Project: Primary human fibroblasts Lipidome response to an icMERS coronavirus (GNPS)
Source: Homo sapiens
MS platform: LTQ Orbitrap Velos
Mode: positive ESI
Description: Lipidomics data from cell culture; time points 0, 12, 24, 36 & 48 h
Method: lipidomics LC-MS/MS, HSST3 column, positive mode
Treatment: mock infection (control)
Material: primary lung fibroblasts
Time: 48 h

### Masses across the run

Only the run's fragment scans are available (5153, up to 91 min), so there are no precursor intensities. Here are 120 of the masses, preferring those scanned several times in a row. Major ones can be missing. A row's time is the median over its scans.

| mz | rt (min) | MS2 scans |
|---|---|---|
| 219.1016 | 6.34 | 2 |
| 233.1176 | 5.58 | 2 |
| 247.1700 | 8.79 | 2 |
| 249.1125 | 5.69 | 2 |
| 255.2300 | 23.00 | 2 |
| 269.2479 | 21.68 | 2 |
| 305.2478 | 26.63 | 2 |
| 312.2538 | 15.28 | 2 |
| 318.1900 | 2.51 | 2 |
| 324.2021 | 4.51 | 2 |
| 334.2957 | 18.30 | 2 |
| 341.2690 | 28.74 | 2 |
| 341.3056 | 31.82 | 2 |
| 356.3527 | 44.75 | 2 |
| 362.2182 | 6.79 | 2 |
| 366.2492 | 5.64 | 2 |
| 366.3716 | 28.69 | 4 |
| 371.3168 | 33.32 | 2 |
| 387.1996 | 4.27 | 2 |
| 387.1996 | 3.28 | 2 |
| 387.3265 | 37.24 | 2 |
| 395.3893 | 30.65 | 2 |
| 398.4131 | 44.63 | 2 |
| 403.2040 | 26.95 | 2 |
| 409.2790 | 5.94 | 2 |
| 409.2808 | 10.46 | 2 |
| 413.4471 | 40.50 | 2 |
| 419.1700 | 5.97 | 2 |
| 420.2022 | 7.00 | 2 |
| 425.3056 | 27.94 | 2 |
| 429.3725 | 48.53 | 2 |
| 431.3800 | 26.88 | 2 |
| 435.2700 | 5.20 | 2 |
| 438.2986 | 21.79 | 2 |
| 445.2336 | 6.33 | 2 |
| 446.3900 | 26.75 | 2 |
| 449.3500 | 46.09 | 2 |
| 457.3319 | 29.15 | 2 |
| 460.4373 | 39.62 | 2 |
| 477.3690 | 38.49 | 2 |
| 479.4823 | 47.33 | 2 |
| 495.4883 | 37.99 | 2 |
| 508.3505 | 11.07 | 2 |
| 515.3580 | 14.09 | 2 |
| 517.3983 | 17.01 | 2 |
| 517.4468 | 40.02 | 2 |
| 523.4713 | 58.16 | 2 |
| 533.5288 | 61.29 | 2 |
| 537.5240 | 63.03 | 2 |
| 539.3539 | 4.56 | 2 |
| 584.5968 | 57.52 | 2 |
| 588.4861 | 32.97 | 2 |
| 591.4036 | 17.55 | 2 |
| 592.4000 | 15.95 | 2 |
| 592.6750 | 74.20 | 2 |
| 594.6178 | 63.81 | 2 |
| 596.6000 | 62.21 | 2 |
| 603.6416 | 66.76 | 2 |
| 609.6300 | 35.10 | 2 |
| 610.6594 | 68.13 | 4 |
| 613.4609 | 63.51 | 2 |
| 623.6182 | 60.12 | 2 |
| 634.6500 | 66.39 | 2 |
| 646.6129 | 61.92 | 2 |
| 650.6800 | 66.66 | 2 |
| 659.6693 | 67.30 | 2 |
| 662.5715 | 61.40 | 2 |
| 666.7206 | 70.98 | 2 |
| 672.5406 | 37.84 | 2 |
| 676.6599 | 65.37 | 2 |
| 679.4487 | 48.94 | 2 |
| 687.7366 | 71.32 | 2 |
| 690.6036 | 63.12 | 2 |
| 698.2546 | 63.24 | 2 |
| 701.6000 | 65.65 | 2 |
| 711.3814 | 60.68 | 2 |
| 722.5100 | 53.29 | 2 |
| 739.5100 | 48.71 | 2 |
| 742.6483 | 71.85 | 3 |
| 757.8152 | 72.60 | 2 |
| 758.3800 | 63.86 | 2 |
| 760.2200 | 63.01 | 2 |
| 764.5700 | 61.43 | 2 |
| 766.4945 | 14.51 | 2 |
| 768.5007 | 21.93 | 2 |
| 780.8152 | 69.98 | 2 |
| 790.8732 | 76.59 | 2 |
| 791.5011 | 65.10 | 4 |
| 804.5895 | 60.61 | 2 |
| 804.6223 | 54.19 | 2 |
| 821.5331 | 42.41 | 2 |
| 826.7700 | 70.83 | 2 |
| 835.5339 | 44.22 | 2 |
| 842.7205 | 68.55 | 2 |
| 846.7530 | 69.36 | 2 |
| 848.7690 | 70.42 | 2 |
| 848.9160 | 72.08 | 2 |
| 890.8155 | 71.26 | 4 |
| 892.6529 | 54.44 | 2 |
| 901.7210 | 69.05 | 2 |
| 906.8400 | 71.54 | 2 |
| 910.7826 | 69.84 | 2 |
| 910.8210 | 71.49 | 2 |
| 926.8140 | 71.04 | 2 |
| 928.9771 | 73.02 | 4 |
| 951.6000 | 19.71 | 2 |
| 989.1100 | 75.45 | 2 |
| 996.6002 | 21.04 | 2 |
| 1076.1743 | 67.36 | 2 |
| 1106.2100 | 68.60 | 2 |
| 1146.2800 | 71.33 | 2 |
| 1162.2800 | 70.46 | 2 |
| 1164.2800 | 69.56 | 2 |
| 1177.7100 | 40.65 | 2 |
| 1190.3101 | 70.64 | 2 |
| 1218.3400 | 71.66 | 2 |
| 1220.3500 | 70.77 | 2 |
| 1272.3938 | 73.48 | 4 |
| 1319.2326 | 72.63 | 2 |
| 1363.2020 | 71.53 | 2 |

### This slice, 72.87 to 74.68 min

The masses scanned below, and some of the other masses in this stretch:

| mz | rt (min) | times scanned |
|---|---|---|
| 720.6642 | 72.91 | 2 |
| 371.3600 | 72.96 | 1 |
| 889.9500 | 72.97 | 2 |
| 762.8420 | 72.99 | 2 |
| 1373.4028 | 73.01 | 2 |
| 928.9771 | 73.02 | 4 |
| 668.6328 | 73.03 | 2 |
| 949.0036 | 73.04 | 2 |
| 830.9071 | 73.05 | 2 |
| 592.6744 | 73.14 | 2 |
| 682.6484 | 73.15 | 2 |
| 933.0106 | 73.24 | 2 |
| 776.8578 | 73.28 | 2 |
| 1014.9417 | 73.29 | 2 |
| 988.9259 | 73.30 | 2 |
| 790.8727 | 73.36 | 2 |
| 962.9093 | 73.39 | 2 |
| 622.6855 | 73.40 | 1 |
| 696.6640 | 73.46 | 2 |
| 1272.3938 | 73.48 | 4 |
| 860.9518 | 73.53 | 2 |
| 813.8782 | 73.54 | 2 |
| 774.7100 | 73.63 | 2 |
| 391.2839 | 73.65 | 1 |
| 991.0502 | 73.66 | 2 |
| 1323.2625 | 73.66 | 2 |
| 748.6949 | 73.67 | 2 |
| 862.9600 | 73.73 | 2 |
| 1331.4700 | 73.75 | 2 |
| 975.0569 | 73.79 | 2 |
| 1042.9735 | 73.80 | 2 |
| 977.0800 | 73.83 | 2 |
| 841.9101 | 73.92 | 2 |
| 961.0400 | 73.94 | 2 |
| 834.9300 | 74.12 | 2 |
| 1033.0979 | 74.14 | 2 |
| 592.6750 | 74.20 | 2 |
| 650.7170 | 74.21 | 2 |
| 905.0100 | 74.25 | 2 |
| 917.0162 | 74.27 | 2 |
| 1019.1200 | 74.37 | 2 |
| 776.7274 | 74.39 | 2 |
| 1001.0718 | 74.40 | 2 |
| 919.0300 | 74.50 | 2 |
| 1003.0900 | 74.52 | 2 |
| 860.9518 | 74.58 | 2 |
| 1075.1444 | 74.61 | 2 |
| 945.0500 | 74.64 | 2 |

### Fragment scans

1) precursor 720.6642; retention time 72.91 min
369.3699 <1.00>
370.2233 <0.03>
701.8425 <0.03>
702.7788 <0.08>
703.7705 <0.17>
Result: Likely the lipid CE 22:3 (C49H82O2, [M+NH4]+). A better scan would help confirm this. (p = 0.74).
Peaks:
369.3699: C24H49O2+

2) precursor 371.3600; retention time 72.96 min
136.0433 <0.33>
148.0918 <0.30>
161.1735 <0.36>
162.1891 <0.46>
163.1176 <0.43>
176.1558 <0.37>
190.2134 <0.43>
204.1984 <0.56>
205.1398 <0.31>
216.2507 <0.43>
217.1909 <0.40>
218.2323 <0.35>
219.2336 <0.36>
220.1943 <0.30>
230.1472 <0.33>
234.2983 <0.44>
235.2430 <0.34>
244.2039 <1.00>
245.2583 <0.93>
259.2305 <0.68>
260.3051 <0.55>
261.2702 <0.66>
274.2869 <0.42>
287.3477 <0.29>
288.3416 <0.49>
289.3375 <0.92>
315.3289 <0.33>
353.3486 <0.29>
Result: Losses from the precursor: H2O to 353.3486.

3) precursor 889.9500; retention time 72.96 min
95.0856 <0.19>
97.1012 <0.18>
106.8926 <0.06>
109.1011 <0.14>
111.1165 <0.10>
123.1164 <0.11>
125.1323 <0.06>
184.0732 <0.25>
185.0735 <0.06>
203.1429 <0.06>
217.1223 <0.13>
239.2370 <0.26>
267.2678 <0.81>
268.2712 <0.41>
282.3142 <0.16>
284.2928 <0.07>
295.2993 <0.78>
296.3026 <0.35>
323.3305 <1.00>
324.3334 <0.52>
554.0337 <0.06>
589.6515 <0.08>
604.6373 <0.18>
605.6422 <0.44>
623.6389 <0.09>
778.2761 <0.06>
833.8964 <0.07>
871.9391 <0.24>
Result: Losses from the precursor: H2O to 871.9391. By mass alone: 125.1323 C9H17+, 123.1164 C9H15+, 111.1165 C8H15+, 109.1011 C8H13+, 97.1012 C7H13+, 95.0856 C7H11+.

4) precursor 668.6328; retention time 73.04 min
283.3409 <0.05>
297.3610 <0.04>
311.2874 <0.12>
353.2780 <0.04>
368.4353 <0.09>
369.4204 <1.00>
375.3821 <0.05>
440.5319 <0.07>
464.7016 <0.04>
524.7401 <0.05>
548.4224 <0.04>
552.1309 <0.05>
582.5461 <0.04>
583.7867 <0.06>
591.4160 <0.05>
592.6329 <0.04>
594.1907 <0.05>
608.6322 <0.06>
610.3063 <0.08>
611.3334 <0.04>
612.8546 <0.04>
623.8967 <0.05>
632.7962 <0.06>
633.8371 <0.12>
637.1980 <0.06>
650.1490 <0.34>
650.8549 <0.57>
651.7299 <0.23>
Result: Best ion formula, uncertain: C45H82NO2+. A better scan would help confirm this.

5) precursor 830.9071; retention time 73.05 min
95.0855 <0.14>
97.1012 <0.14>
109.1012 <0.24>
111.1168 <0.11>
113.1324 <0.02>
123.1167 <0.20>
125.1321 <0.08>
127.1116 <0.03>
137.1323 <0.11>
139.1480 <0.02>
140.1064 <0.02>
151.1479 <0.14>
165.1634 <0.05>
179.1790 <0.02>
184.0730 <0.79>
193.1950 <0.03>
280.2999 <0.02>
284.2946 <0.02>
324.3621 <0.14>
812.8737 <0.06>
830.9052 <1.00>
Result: By mass alone: 165.1634 C12H21+, 151.1479 C11H19+, 137.1323 C10H17+, 125.1321 C9H17+, 123.1167 C9H15+, 111.1168 C8H15+, 109.1012 C8H13+, 97.1012 C7H13+, 95.0855 C7H11+.

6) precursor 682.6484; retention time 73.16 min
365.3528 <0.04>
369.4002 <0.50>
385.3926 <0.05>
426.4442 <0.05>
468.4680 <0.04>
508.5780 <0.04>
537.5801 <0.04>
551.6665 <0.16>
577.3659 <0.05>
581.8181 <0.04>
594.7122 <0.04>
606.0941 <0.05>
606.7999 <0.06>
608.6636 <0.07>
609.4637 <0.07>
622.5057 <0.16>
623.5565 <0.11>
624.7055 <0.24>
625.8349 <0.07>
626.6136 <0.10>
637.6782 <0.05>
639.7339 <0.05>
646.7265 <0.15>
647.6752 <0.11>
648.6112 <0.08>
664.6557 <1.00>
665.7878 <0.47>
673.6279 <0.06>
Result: Best ion formula, uncertain: C46H84NO2+. A better scan would help confirm this.

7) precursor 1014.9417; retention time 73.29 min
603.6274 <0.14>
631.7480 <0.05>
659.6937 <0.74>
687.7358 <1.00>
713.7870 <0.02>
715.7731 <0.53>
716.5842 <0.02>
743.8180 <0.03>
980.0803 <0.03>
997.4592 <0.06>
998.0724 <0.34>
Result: Best ion formula, uncertain: C65H124NO6+. (p = 0.82). Likely class: Glycerolipids.
Peaks:
687.7358: C48H95O+
715.7731: C50H99O+

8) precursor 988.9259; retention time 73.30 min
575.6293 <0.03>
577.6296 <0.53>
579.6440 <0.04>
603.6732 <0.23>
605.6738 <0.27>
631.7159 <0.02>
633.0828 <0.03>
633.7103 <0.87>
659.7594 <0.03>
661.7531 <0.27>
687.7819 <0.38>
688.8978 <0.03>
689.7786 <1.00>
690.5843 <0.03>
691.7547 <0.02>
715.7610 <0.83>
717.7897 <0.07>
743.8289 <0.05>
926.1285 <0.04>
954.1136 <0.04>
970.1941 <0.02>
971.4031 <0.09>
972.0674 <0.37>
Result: Composition C63H122NO6+; not identified further. (p = 0.95). Likely class: Glycerolipids.
Peaks:
577.6296: C40H81O+
661.7531: C47H97+
717.7897: C50H101O+

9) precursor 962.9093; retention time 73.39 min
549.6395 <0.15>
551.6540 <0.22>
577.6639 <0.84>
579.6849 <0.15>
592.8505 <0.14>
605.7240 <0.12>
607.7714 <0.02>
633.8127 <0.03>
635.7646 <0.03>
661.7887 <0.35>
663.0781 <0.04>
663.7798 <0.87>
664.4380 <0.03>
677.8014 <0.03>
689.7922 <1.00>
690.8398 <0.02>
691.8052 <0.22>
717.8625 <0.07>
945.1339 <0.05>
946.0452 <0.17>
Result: Likely formula C61H116O6 ([M+NH4]+, ion C61H120NO6+).

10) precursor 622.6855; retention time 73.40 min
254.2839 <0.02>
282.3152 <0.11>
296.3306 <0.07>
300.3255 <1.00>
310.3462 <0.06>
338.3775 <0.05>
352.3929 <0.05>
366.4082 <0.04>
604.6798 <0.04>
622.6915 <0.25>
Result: Best ion formula, uncertain: C42H88NO+. (p = 0.67).
Peaks:
282.3152: C19H40N+
296.3306: C20H42N+
300.3255: C19H42NO+
310.3462: C21H44N+
338.3775: C23H48N+
352.3929: C24H50N+
604.6798: C42H86N+ loss of H2O
622.6915: C42H88NO+ (precursor)

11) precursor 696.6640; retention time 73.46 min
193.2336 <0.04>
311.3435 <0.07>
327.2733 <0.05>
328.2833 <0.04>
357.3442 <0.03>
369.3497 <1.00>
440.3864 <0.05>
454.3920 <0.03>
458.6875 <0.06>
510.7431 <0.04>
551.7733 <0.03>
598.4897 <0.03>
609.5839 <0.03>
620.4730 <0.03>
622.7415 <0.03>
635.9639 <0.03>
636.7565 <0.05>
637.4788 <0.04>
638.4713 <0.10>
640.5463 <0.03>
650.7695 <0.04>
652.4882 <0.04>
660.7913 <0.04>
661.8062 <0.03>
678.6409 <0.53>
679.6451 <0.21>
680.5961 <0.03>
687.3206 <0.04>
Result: cholesteryl ester; CE 20:1; C47H82O2; [M+NH4]+.
Peaks:
369.3497: C27H45+
440.3864: C30H50NO+

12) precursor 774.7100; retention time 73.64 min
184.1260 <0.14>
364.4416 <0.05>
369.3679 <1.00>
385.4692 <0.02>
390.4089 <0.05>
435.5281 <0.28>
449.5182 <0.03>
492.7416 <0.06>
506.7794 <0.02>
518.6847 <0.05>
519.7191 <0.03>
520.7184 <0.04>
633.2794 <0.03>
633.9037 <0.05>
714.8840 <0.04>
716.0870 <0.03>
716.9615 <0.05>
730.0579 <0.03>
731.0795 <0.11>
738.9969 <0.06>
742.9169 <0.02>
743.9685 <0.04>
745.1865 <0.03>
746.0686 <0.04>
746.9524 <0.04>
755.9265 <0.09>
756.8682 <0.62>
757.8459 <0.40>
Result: Best ion formula, uncertain: C53H92NO2+. A better scan would help confirm this.

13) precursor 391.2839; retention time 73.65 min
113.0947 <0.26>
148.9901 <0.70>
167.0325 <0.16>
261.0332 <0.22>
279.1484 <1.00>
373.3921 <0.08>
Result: Best ion formula, uncertain: C24H39O4+. Some main peaks are unassigned, so the spectrum may be mixed.

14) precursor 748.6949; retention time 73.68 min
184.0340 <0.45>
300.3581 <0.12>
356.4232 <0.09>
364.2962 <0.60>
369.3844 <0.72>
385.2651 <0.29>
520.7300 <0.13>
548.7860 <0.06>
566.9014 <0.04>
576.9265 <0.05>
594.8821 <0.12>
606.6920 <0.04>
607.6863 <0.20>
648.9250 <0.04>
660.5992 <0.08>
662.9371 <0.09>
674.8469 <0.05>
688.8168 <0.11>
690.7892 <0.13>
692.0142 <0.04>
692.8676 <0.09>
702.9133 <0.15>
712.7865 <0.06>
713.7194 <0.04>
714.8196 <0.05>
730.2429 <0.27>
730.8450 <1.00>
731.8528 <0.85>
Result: Best ion formula, uncertain: C51H90NO2+. A better scan would help confirm this.

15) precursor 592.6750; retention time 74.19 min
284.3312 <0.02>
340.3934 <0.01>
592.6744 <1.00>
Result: Composition C41H86N+; not identified further. A better scan would help confirm this. (p = 0.96).
Candidates for C41H85N [M+H]+, with the chance of each:
N-methyl-N-octadecyl-4-octyltetradecan-1-amine, CCCCCCCCCCCCCCCCCCN(C)CCCC(CCCCCCCC)CCCCCCCCCC 0.07
N-methyl-N-octadecyldocosan-1-amine, CCCCCCCCCCCCCCCCCCCCCCN(C)CCCCCCCCCCCCCCCCCC 0.05
other 0.88
Peaks:
284.3312: C19H42N+
340.3934: C23H50N+
592.6744: C41H86N+ (precursor)

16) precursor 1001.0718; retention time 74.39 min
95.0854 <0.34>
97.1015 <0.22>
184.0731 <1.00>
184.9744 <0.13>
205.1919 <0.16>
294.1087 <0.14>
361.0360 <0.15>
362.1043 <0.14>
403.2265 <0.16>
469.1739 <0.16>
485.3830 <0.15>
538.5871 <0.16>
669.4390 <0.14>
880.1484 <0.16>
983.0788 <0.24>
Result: By mass alone: 97.1015 C7H13+, 95.0854 C7H11+.

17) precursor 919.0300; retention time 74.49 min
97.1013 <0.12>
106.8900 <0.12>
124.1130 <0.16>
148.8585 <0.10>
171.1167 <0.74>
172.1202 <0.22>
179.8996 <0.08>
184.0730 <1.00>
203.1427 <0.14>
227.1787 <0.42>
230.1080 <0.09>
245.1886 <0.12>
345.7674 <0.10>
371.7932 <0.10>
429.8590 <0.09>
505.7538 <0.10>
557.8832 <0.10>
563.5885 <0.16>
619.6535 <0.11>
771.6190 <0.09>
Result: By mass alone: 171.1167 C13H15+, 124.1130 C8H14N+, 97.1013 C7H13+.

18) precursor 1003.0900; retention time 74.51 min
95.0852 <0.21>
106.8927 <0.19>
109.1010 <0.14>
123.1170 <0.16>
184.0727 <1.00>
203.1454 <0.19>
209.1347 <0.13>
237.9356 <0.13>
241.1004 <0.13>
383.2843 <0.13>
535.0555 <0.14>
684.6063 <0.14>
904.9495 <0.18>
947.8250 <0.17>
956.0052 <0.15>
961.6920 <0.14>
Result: By mass alone: 123.1170 C9H15+, 109.1010 C8H13+, 95.0852 C7H11+.

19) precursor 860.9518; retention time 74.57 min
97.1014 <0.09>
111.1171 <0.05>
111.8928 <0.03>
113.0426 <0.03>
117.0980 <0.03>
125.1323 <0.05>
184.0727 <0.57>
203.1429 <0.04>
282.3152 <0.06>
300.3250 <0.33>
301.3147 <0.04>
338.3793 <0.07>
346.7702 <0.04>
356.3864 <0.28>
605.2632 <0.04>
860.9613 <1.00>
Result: By mass alone: 125.1323 C9H17+, 111.1171 C8H15+, 97.1014 C7H13+.

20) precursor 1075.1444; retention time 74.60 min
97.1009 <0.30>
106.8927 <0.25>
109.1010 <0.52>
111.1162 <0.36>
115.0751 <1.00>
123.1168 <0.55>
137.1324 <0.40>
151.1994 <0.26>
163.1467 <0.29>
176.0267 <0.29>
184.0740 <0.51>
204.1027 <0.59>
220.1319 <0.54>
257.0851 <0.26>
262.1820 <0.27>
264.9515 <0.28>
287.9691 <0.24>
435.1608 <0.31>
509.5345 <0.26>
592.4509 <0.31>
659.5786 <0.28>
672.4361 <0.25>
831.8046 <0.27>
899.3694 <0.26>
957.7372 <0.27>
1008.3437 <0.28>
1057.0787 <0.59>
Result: By mass alone: 137.1324 C10H17+, 123.1168 C9H15+, 111.1162 C8H15+, 109.1010 C8H13+, 97.1009 C7H13+.

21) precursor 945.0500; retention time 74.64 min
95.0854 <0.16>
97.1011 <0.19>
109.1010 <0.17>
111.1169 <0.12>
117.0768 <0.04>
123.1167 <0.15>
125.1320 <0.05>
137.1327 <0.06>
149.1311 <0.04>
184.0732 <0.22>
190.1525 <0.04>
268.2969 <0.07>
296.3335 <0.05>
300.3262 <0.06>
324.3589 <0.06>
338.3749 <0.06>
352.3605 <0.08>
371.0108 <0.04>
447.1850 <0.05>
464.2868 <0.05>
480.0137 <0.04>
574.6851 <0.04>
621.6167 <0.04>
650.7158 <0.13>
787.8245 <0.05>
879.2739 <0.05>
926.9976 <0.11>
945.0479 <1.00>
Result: By mass alone: 137.1327 C10H17+, 125.1320 C9H17+, 123.1167 C9H15+, 111.1169 C8H15+, 109.1010 C8H13+, 97.1011 C7H13+, 95.0854 C7H11+.

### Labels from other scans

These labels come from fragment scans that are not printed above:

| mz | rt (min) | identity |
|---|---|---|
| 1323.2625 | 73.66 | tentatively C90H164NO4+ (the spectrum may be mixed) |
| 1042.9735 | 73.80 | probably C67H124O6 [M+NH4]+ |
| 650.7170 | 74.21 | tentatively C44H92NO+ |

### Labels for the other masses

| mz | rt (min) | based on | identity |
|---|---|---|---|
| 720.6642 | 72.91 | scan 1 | likely CE 22:3, C49H82O2 [M+NH4]+ |
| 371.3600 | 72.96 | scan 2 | unknown |
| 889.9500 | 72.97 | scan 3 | unknown |
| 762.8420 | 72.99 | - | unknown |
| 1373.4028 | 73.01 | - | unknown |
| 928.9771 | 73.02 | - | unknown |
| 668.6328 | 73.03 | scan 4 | tentatively C45H82NO2+ |
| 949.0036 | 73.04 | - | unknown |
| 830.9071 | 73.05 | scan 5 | unknown |
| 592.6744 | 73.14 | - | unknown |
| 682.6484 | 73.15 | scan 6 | tentatively C46H84NO2+ |
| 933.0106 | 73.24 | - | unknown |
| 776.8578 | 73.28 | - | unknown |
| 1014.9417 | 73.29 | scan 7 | tentatively C65H124NO6+ |
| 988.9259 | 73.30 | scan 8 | C63H122NO6+ |
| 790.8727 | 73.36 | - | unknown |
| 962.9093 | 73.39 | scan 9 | probably C61H116O6 [M+NH4]+ |
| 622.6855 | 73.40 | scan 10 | tentatively C42H88NO+ |
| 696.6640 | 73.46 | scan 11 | CE 20:1, C47H82O2 [M+NH4]+ |
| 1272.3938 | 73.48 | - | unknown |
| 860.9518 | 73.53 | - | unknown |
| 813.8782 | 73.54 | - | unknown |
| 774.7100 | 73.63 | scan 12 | tentatively C53H92NO2+ |
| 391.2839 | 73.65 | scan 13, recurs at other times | tentatively C24H39O4+ (the spectrum may be mixed) (perhaps background, or a peak's tail) |
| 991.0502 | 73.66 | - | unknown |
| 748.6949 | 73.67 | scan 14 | tentatively C51H90NO2+ |
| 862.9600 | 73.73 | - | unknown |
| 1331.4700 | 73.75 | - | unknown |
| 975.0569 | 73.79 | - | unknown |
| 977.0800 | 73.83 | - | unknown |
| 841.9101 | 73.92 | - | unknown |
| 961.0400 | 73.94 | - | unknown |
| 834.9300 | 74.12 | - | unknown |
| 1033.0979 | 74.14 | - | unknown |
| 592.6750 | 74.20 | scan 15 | probably C41H86N+ |
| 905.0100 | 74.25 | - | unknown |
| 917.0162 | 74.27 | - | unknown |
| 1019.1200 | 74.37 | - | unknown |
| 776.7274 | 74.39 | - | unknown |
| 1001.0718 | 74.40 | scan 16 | unknown |
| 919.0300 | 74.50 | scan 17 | unknown |
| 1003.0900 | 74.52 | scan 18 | unknown |
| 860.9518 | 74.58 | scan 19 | unknown |
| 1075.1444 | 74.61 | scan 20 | unknown |
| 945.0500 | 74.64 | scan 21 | unknown |